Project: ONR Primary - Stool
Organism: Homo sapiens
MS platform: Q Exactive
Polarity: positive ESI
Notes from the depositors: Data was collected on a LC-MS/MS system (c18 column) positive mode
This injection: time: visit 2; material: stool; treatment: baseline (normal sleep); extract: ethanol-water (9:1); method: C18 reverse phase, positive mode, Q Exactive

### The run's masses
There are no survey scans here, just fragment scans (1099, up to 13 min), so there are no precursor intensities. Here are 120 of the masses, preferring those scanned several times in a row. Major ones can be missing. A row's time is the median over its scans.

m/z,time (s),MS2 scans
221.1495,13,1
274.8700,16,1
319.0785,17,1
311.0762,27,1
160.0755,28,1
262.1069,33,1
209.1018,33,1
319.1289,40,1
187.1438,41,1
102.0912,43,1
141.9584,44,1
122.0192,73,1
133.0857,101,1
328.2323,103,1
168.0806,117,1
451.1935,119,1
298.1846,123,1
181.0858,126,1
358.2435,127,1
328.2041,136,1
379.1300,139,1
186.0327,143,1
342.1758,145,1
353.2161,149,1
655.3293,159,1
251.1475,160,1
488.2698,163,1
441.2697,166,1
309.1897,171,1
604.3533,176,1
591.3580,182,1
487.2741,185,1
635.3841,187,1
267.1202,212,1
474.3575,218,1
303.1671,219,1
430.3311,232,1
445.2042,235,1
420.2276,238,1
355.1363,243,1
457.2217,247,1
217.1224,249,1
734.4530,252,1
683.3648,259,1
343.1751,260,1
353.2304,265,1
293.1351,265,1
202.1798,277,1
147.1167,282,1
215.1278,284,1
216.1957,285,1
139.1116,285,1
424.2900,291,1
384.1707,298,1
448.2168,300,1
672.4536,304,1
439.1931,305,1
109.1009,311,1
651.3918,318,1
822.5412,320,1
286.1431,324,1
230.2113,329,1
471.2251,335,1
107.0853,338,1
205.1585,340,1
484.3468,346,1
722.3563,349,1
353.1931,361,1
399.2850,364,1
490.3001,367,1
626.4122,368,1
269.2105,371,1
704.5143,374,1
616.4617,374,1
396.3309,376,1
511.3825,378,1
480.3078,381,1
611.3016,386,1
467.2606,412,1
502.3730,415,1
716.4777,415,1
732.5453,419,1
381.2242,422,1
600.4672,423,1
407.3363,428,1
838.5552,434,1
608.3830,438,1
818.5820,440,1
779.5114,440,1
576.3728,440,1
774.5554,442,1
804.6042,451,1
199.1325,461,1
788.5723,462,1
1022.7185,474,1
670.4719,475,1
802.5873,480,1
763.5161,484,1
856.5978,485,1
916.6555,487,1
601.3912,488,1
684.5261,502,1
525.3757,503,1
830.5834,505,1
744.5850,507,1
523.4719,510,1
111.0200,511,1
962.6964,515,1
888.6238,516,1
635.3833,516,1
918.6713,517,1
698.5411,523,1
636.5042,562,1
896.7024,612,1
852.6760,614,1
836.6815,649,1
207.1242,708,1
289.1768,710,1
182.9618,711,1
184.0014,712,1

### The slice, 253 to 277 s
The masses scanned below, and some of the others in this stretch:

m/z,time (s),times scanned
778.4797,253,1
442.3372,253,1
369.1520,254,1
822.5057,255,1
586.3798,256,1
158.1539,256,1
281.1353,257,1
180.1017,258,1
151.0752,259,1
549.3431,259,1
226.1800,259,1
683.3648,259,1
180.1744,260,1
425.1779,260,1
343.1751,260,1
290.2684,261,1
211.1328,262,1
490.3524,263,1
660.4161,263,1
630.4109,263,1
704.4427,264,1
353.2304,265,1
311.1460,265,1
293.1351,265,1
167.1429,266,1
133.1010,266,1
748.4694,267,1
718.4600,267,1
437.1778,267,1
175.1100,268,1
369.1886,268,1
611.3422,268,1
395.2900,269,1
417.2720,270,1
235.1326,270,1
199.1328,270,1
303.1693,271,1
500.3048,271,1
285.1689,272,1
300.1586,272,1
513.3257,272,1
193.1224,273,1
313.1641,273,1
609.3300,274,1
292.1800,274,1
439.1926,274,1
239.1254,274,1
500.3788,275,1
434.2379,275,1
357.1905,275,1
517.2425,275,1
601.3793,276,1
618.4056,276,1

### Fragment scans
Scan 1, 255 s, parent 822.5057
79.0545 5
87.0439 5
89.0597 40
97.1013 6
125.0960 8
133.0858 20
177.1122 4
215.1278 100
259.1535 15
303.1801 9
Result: C37H76NO18+; most likely C37H72O18 as [M+NH4]+. No structure assigned. Confidence 0.94.
Annotated peaks: m/z 79.0545 C6H7+ | m/z 87.0439 C4H7O2+ | m/z 89.0597 C4H9O2+ | m/z 97.1013 C7H13+ | m/z 125.0960 C8H13O+ | m/z 177.1122 C8H17O4+ | m/z 215.1278 C11H19O4+ | m/z 259.1535 C13H23O5+ | m/z 303.1801 C15H27O6+
Candidates for C37H72O18 [M+NH4]+, with the chance of each: O=C(O)CCCCCCCC(=O)OCCOCCOCCOCCOCCOCCOCCOCCOCCOCCOCCOCCOCCOCCO (in silico): 0.17 | not listed: 0.83

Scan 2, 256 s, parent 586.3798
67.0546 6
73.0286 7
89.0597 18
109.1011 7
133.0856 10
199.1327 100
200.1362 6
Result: C27H56NO12+; most likely C27H52O12 as [M+NH4]+. No structure assigned. Confidence 0.80.
Annotated peaks: m/z 67.0546 C5H7+ | m/z 73.0286 C3H5O2+ | m/z 89.0597 C4H9O2+ | m/z 109.1011 C8H13+ | m/z 199.1327 C11H19O3+

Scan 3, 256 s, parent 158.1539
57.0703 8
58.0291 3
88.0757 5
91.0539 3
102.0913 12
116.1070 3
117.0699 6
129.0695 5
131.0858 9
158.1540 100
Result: Composition C9H20NO+; not identified further. Confidence 0.97.
Annotated peaks: m/z 57.0703 C4H9+ | m/z 58.0291 C2H4NO+ | m/z 88.0757 C4H10NO+ | m/z 102.0913 C5H12NO+ | m/z 116.1070 C6H14NO+ | m/z 158.1540 precursor
Candidates for C9H19NO [M+H]+, with the chance of each: Nonanamide, CCCCCCCCC(N)=O: 0.11 | N,5-dimethylheptanamide, CCC(C)CCCC(=O)NC: 0.06 | not listed: 0.83

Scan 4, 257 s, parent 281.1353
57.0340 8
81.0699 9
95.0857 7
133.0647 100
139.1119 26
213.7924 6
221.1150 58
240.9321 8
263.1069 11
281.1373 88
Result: Tentative composition C13H22NaO5+. Another ion of the same compound would help confirm this. Confidence 0.82.
Annotated peaks: m/z 57.0340 C3H5O+ | m/z 81.0699 C6H9+ | m/z 95.0857 C7H11+ | m/z 133.0647 C9H9O+ | m/z 139.1119 C9H15O+ | m/z 221.1150 C11H18NaO3+ | m/z 281.1373 precursor

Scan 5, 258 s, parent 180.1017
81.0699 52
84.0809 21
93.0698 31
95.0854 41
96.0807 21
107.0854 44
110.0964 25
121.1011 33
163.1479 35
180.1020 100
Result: C10H14NO2+; most likely C10H13NO2 as [M+H]+. No structure assigned. Confidence 0.76.
Annotated peaks: m/z 81.0699 C6H9+ | m/z 84.0809 C5H10N+ | m/z 93.0698 C7H9+ | m/z 95.0854 C7H11+ | m/z 96.0807 C6H10N+ | m/z 107.0854 C8H11+ | m/z 110.0964 C7H12N+ | m/z 121.1011 C9H13+ | m/z 180.1020 precursor

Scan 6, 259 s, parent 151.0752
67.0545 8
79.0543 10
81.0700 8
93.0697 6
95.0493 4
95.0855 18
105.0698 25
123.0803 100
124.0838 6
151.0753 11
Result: Composition C9H11O2+; not identified further. Confidence 1.00.
Annotated peaks: m/z 67.0545 C5H7+ | m/z 79.0543 C6H7+ | m/z 81.0700 C6H9+ | m/z 93.0697 C7H9+ | m/z 95.0493 C6H7O+ | m/z 95.0855 C7H11+ | m/z 105.0698 C8H9+ | m/z 123.0803 C8H11O+ | m/z 151.0753 precursor
Candidates for C9H12O3 [M+H-H2O]+, with the chance of each: 4-(cyclopenten-1-yl)-4-oxobutanoic acid, O=C(O)CCC(=O)C1=CCCC1: 0.12 | 3-(4-oxocyclohex-2-en-1-yl)propanoic acid, O=C(O)CCC1C=CC(=O)CC1: 0.08 | not listed: 0.80

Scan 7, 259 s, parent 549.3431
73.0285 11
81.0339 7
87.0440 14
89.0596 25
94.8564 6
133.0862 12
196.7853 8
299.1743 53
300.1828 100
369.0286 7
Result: C32H45N4O4+; most likely C32H44N4O4 as [M+H]+. No structure assigned. A better scan would help confirm this. Confidence 0.75.
Annotated peaks: m/z 73.0285 C3H5O2+ | m/z 81.0339 C5H5O+ | m/z 87.0440 C4H7O2+ | m/z 299.1743 C18H23N2O2+ | m/z 300.1828 C18H24N2O2+•

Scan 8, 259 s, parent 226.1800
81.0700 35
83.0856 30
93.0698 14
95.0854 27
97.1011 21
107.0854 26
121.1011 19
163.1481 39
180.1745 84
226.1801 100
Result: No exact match. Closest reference: FA 13:1;O2 ([M+H-H2O]+ 227.1642), shifted by -0.9840 (+HN -O). Ion formula C13H24NO2+. Probably O replaced by NH (such as acid to amide); the site is not known. The formula is firmer than the structure.
Annotated peaks: m/z 81.0700 C6H9+ | m/z 83.0856 C6H11+ | m/z 93.0698 C7H9+ | m/z 95.0854 C7H11+ | m/z 97.1011 C7H13+ | m/z 107.0854 C8H11+ | m/z 121.1011 C9H13+ | m/z 163.1481 C12H19+ | m/z 180.1745 C12H22N+ | m/z 226.1801 precursor

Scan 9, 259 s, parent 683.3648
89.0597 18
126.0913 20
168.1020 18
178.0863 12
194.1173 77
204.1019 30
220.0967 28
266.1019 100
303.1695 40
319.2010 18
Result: Small ions: 168.1020 C9H14NO2+, 126.0913 C7H12NO+, 89.0597 C4H9O2+.

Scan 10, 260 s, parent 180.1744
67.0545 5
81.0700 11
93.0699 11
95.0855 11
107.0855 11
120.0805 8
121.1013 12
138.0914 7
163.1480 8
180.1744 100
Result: Composition C12H22N+; not identified further. May be an in-source fragment. Confidence 1.00.
Annotated peaks: m/z 67.0545 C5H7+ | m/z 81.0700 C6H9+ | m/z 93.0699 C7H9+ | m/z 95.0855 C7H11+ | m/z 107.0855 C8H11+ | m/z 121.1013 C9H13+ | m/z 163.1480 C12H19+ | m/z 180.1744 precursor

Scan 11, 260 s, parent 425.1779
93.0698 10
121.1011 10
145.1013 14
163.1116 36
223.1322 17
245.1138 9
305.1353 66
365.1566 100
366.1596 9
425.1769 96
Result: C19H30NaO9+; most likely C19H30O9 as [M+Na]+. No structure assigned. Confidence 0.97.
Annotated peaks: m/z 93.0698 C7H9+ | m/z 121.1011 C9H13+ | m/z 145.1013 C11H13+ | m/z 163.1116 C11H15O+ | m/z 223.1322 C13H19O3+ | m/z 245.1138 C13H18NaO3+ | m/z 305.1353 C15H22NaO5+ | m/z 365.1566 C17H26NaO7+ | m/z 425.1769 precursor
Candidates for C19H30O9 [M+Na]+, with the chance of each: CCC(OC(C)=O)C(C)C1OC(OC(C)=O)(C(=O)OC)CC(OC(C)=O)C1C: 0.07 | CC(=O)OCC(OC(C)=O)C(OC(C)=O)C1OC(C)(C)CC(OC(C)=O)C1C: 0.05 | CCC(OC(C)=O)C(OC(C)=O)C1OC(C)(C(=O)OC)CC(OC(C)=O)C1C: 0.04 | CCC(OC(C)=O)C(OC(C)=O)C1OC(OC(C)=O)(C(=O)OC)CC(C)C1C: 0.04 | not listed: 0.80

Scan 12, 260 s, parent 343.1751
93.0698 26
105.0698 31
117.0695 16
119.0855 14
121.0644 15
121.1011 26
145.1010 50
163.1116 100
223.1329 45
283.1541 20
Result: C17H27O7+; most likely C17H26O7 as [M+H]+. No structure assigned. Confidence 0.99.
Annotated peaks: m/z 93.0698 C7H9+ | m/z 105.0698 C8H9+ | m/z 117.0695 C9H9+ | m/z 119.0855 C9H11+ | m/z 121.0644 C8H9O+ | m/z 121.1011 C9H13+ | m/z 145.1010 C11H13+ | m/z 163.1116 C11H15O+ | m/z 223.1329 C13H19O3+ | m/z 283.1541 C15H23O5+

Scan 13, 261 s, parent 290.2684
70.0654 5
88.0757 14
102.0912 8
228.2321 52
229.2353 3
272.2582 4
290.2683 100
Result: Likely 2-[decyl-[2-(2-hydroxyethoxy)ethyl]amino]ethanol, CCCCCCCCCCN(CCO)CCOCCO or a close isomer (C16H35NO3, [M+H]+). Confidence 0.72.
Annotated peaks: m/z 70.0654 C4H8N+ | m/z 88.0757 C4H10NO+ | m/z 102.0912 C5H12NO+ | m/z 228.2321 C14H30NO+ | m/z 272.2582 C16H34NO2+ | m/z 290.2683 precursor

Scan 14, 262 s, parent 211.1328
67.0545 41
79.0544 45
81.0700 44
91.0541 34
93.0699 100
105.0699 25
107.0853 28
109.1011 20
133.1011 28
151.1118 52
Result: C12H19O3+; most likely C12H18O3 as [M+H]+. No structure assigned. Confidence 0.90.
Annotated peaks: m/z 67.0545 C5H7+ | m/z 79.0544 C6H7+ | m/z 81.0700 C6H9+ | m/z 91.0541 C7H7+ | m/z 93.0699 C7H9+ | m/z 105.0699 C8H9+ | m/z 107.0853 C8H11+ | m/z 109.1011 C8H13+ | m/z 151.1118 C10H15O+

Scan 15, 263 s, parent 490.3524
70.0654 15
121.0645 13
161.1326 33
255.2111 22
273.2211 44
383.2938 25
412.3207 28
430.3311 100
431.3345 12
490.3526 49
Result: Composition C29H48NO5+; not identified further. Confidence 1.00. Likely class: Steroids and steroid derivatives.
Annotated peaks: m/z 70.0654 C4H8N+ | m/z 121.0645 C8H9O+ | m/z 161.1326 C12H17+ | m/z 255.2111 C19H27+ | m/z 273.2211 C19H29O+ | m/z 383.2938 C26H39O2+ | m/z 412.3207 C27H42NO2+ | m/z 430.3311 C27H44NO3+ | m/z 490.3526 precursor

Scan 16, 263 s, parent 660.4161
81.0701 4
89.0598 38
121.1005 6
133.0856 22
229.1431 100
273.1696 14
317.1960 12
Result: C30H62NO14+; most likely C30H58O14 as [M+NH4]+. No structure assigned. Confidence 0.97.
Annotated peaks: m/z 81.0701 C6H9+ | m/z 89.0598 C4H9O2+ | m/z 121.1005 C9H13+ | m/z 229.1431 C12H21O4+ | m/z 273.1696 C14H25O5+ | m/z 317.1960 C16H29O6+
Candidates for C30H58O14 [M+NH4]+, with the chance of each: O=C(CCCCCCCCC(=O)OCCOCCOCCOCCOCCO)OCCOCCOCCOCCOCCO (in silico): 0.11 | O=C(O)CCCCCCCCC(=O)OCCOCCOCCOCCOCCOCCOCCOCCOCCOCCO (in silico): 0.05 | not listed: 0.84

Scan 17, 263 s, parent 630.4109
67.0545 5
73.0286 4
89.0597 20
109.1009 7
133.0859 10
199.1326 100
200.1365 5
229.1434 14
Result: Small ions: 109.1009 C8H13+, 89.0597 C4H9O2+. Formula candidates: C35H56N3O7+ 0.49; C33H61NO8P+ 0.49.

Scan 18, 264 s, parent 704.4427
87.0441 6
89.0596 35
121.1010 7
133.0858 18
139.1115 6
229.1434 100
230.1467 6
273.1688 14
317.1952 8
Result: C32H66NO15+; most likely C32H62O15 as [M+NH4]+. No structure assigned. Confidence 0.92.
Annotated peaks: m/z 87.0441 C4H7O2+ | m/z 89.0596 C4H9O2+ | m/z 121.1010 C9H13+ | m/z 139.1115 C9H15O+ | m/z 229.1434 C12H21O4+ | m/z 273.1688 C14H25O5+ | m/z 317.1952 C16H29O6+
Candidates for C32H62O15 [M+NH4]+, with the chance of each: O=C(O)CCCCCCCCC(=O)OCCOCCOCCOCCOCCOCCOCCOCCOCCOCCOCCO (in silico): 0.12 | O=C(CCCCCCCCC(=O)OCCOCCOCCOCCOCCOCCO)OCCOCCOCCOCCOCCO (in silico): 0.04 | not listed: 0.84

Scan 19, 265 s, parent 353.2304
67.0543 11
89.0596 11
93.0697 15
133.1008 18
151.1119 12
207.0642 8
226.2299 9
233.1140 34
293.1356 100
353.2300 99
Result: Small ions: 151.1119 C10H15O+, 93.0697 C7H9+, 89.0596 C4H9O2+, 67.0543 C5H7+.

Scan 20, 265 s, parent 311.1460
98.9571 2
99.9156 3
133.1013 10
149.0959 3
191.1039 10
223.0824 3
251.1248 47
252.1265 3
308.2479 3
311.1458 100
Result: Composition C14H24NaO6+; not identified further. Confidence 0.96.
Annotated peaks: m/z 149.0959 C10H13O+ | m/z 191.1039 C10H16NaO2+ | m/z 251.1248 C12H20NaO4+ | m/z 311.1458 precursor

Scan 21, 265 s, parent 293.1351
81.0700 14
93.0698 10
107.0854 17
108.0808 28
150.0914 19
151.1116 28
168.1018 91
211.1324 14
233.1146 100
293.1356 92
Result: Tentative composition C14H22NaO5+. Confidence 0.69.
Annotated peaks: m/z 81.0700 C6H9+ | m/z 93.0698 C7H9+ | m/z 107.0854 C8H11+ | m/z 151.1116 C10H15O+ | m/z 211.1324 C12H19O3+ | m/z 233.1146 C12H18NaO3+ | m/z 293.1356 precursor

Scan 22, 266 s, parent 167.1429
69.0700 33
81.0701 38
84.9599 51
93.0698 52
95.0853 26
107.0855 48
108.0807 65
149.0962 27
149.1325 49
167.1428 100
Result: C11H19O+; most likely C11H18O as [M+H]+. No structure assigned. Confidence 0.78.
Annotated peaks: m/z 69.0700 C5H9+ | m/z 81.0701 C6H9+ | m/z 93.0698 C7H9+ | m/z 95.0853 C7H11+ | m/z 107.0855 C8H11+ | m/z 149.1325 C11H17+ | m/z 167.1428 precursor

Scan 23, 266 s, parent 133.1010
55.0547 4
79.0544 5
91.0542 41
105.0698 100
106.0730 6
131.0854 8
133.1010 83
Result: Composition C10H13+; not identified further. Confidence 1.00.
Annotated peaks: m/z 55.0547 C4H7+ | m/z 79.0544 C6H7+ | m/z 91.0542 C7H7+ | m/z 105.0698 C8H9+

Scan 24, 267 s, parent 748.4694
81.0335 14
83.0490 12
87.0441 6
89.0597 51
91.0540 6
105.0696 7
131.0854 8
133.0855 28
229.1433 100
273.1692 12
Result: C34H70NO16+; most likely C34H66O16 as [M+NH4]+. No structure assigned. Confidence 0.90.
Annotated peaks: m/z 81.0335 C5H5O+ | m/z 83.0490 C5H7O+ | m/z 87.0441 C4H7O2+ | m/z 89.0597 C4H9O2+ | m/z 91.0540 C7H7+ | m/z 105.0696 C8H9+ | m/z 131.0854 C10H11+ | m/z 229.1433 C12H21O4+ | m/z 273.1692 C14H25O5+
Candidates for C34H66O16 [M+NH4]+, with the chance of each: O=C(O)CCCCCCCCC(=O)OCCOCCOCCOCCOCCOCCOCCOCCOCCOCCOCCOCCO (in silico): 0.08 | O=C(CCCCCCCCC(=O)OCCOCCOCCOCCOCCOCCO)OCCOCCOCCOCCOCCOCCO (in silico): 0.04 | not listed: 0.88

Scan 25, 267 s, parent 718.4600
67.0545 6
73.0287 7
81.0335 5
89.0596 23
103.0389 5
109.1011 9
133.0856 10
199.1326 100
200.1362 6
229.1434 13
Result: C33H68NO15+; most likely C33H64O15 as [M+NH4]+. No structure assigned. Confidence 0.72.
Annotated peaks: m/z 67.0545 C5H7+ | m/z 73.0287 C3H5O2+ | m/z 81.0335 C5H5O+ | m/z 89.0596 C4H9O2+ | m/z 103.0389 C4H7O3+ | m/z 109.1011 C8H13+ | m/z 199.1326 C11H19O3+ | m/z 229.1434 C12H21O4+

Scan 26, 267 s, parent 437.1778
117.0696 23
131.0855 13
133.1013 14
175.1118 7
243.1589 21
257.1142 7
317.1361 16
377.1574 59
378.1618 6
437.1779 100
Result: C20H30NaO9+; most likely C20H30O9 as [M+Na]+. No structure assigned. Confidence 0.95.
Annotated peaks: m/z 117.0696 C9H9+ | m/z 131.0855 C10H11+ | m/z 175.1118 C12H15O+ | m/z 243.1589 C13H23O4+ | m/z 257.1142 C14H18NaO3+ | m/z 317.1361 C16H22NaO5+ | m/z 377.1574 C18H26NaO7+ | m/z 437.1779 precursor

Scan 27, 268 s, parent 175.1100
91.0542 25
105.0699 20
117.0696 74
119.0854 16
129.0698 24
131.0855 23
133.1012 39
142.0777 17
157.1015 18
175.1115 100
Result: Small ions: 131.0855 C10H11+, 129.0698 C10H9+, 119.0854 C9H11+, 117.0696 C9H9+, 105.0699 C8H9+, 91.0542 C7H7+.

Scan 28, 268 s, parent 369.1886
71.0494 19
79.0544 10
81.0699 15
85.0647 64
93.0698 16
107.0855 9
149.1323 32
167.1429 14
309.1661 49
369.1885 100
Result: C17H30NaO7+; most likely C17H30O7 as [M+Na]+. No structure assigned. Confidence 0.92.
Annotated peaks: m/z 71.0494 C4H7O+ | m/z 79.0544 C6H7+ | m/z 81.0699 C6H9+ | m/z 85.0647 C5H9O+ | m/z 93.0698 C7H9+ | m/z 107.0855 C8H11+ | m/z 149.1323 C11H17+ | m/z 167.1429 C11H19O+ | m/z 309.1661 C15H26NaO5+ | m/z 369.1885 precursor

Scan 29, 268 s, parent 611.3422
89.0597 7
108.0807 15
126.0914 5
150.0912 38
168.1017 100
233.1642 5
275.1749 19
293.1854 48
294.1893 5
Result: Tentative composition C33H47N4O7+. Confidence 0.81. Likely class: Tetrapyrroles and derivatives. A better scan would help confirm this.
Annotated peaks: m/z 108.0807 C7H10N+ | m/z 126.0914 C7H12NO+ | m/z 150.0912 C9H12NO+ | m/z 168.1017 C9H14NO2+ | m/z 233.1642 C14H21N2O+ | m/z 275.1749 C16H23N2O2+ | m/z 293.1854 C16H25N2O3+

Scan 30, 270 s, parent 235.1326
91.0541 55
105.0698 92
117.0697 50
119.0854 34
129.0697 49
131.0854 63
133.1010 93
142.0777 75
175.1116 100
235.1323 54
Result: Composition C14H19O3+; not identified further. Confidence 1.00.
Annotated peaks: m/z 91.0541 C7H7+ | m/z 105.0698 C8H9+ | m/z 117.0697 C9H9+ | m/z 119.0854 C9H11+ | m/z 129.0697 C10H9+ | m/z 131.0854 C10H11+ | m/z 142.0777 C11H10+• | m/z 175.1116 C12H15O+ | m/z 235.1323 precursor

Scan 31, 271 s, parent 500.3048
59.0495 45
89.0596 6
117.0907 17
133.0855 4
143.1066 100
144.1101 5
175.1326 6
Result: [M+NH4]+ of C22H42O11; best candidate, uncertain: CCCCCC(=O)OCCOCCOCCOCCOCCOCCOCCOCC(=O)O. Confidence 0.52.
Annotated peaks: m/z 59.0495 C3H7O+ | m/z 89.0596 C4H9O2+ | m/z 117.0907 C6H13O2+ | m/z 143.1066 C8H15O2+ | m/z 175.1326 C9H19O3+
Candidates for C22H42O11 [M+NH4]+, with the chance of each: CCCCCC(=O)OCCOCCOCCOCCOCCOCCOCCOCC(=O)O: 0.52 | not listed: 0.48

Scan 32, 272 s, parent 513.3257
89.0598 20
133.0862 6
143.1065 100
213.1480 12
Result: [M+H]+ of C24H48O11; best candidate, uncertain: CCCCCC(=O)OCCOCCOCCOCCOCCOCCOCCOCCOCCO. Confidence 0.57.
Annotated peaks: m/z 89.0598 C4H9O2+ | m/z 143.1065 C8H15O2+ | m/z 213.1480 C12H21O3+
Candidates for C24H48O11 [M+H]+, with the chance of each: CCCCCC(=O)OCCOCCOCCOCCOCCOCCOCCOCCOCCO: 0.57 | not listed: 0.43

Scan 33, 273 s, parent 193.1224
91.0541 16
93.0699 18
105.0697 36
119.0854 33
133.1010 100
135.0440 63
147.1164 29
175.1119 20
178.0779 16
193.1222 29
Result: Composition C12H17O2+; not identified further. Confidence 1.00.
Annotated peaks: m/z 91.0541 C7H7+ | m/z 93.0699 C7H9+ | m/z 105.0697 C8H9+ | m/z 119.0854 C9H11+ | m/z 135.0440 C8H7O2+ | m/z 147.1164 C11H15+ | m/z 175.1119 C12H15O+ | m/z 193.1222 precursor

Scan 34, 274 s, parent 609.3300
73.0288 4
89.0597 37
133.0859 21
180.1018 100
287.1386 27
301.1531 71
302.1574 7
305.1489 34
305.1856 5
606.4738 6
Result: C33H45N4O7+; most likely C33H44N4O7 as [M+H]+. No structure assigned. A better scan would help confirm this. Confidence 0.73.
Annotated peaks: m/z 73.0288 C3H5O2+ | m/z 180.1018 C10H14NO2+ | m/z 287.1386 C16H19N2O3+ | m/z 301.1531 C14H23NO6+• | m/z 305.1489 C16H21N2O4+ | m/z 305.1856 C17H25N2O3+

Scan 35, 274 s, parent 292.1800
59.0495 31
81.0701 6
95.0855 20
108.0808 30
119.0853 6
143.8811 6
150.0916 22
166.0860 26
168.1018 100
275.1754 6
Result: Small ions: 119.0853 C9H11+, 108.0808 C7H10N+, 95.0855 C7H11+, 81.0701 C6H9+, 59.0495 C3H7O+.

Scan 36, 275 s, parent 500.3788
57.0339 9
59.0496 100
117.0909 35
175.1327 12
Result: Likely PPG (8), CC(O)COC(C)COC(C)COC(C)COC(C)COC(C)COC(C)COC(C)CO (C24H50O9, [M+NH4]+). Confidence 0.72. Likely class: Organooxygen compounds.
Annotated peaks: m/z 57.0339 C3H5O+ | m/z 59.0496 C3H7O+ | m/z 117.0909 C6H13O2+ | m/z 175.1327 C9H19O3+
Candidates for C24H50O9 [M+NH4]+, with the chance of each: PPG (8), CC(O)COC(C)COC(C)COC(C)COC(C)COC(C)COC(C)COC(C)CO: 0.72 | CC(O)COC(C)COC(C)COC(C)COCC(C)OCC(C)OCC(C)OCC(C)O: 0.06 | not listed: 0.22

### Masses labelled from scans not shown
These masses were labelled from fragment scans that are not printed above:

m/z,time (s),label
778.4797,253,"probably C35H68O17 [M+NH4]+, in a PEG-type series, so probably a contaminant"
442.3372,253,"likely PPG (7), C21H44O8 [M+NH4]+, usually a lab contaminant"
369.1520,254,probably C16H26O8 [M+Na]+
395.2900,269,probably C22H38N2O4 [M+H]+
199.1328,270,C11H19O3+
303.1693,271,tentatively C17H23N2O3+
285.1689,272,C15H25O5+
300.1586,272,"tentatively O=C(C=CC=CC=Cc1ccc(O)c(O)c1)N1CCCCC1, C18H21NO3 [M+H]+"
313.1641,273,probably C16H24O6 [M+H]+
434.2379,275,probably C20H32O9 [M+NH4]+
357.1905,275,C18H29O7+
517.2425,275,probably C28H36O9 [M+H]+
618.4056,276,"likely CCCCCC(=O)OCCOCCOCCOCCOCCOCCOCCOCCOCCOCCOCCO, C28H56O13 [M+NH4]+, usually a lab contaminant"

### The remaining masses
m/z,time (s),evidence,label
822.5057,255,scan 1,"probably C37H72O18 [M+NH4]+, in a PEG-type series, so probably a contaminant"
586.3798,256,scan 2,probably C27H52O12 [M+NH4]+
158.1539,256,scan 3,C9H20NO+
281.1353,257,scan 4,tentatively C13H22NaO5+
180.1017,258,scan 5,probably C10H13NO2 [M+H]+
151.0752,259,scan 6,C9H11O2+
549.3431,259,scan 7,probably C32H44N4O4 [M+H]+
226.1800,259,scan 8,C13H24NO2+
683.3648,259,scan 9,no label
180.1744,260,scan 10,C12H22N+
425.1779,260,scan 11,probably C19H30O9 [M+Na]+
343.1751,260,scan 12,probably C17H26O7 [M+H]+
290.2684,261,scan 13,"likely 2-[decyl-[2-(2-hydroxyethoxy)ethyl]amino]ethanol or an isomer, C16H35NO3 [M+H]+, usually a lab contaminant"
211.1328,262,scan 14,probably C12H18O3 [M+H]+
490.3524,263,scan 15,C29H48NO5+
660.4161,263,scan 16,probably C30H58O14 [M+NH4]+
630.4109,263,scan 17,no label
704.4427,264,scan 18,probably C32H62O15 [M+NH4]+
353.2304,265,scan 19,no label
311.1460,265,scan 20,C14H24NaO6+
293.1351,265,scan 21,tentatively C14H22NaO5+
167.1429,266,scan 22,probably C11H18O [M+H]+
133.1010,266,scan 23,C10H13+
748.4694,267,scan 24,probably C34H66O16 [M+NH4]+
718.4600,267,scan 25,probably C33H64O15 [M+NH4]+
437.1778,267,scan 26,probably C20H30O9 [M+Na]+
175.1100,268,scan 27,no label
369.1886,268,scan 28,probably C17H30O7 [M+Na]+
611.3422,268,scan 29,tentatively C33H47N4O7+
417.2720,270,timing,probably [M+Na]+ of the molecule that gives 395.2900 (C22H38N2O4)
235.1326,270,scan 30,C14H19O3+
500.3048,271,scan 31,"tentatively CCCCCC(=O)OCCOCCOCCOCCOCCOCCOCCOCC(=O)O, C22H42O11 [M+NH4]+, usually a lab contaminant"
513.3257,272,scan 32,"tentatively CCCCCC(=O)OCCOCCOCCOCCOCCOCCOCCOCCOCCO, C24H48O11 [M+H]+, usually a lab contaminant"
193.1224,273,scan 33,C12H17O2+
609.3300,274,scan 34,probably C33H44N4O7 [M+H]+
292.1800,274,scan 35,no label
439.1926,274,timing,probably [M+Na]+ of the molecule that gives 434.2379 (C20H32O9)
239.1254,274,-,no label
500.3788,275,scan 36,"likely PPG (8), C24H50O9 [M+NH4]+, usually a lab contaminant"
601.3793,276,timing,"probably [M+H]+ of the molecule that gives 618.4056 (likely CCCCCC(=O)OCCOCCOCCOCCOCCOCCOCCOCCOCCOCCOCCO), usually a lab contaminant"

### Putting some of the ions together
- At 269 s, 2 masses probably come from one molecule, C22H38N2O4: 395.2900 [M+H]+ and 417.2720 [M+Na]+.
- At 275 s, 2 masses probably come from one molecule, C20H32O9: 434.2379 [M+NH4]+ and 439.1926 [M+Na]+.
- At 276 s, 2 masses probably come from one molecule, likely CCCCCC(=O)OCCOCCOCCOCCOCCOCCOCCOCCOCCOCCOCCO (C28H56O13), usually a lab contaminant: 618.4056 [M+NH4]+ and 601.3793 [M+H]+.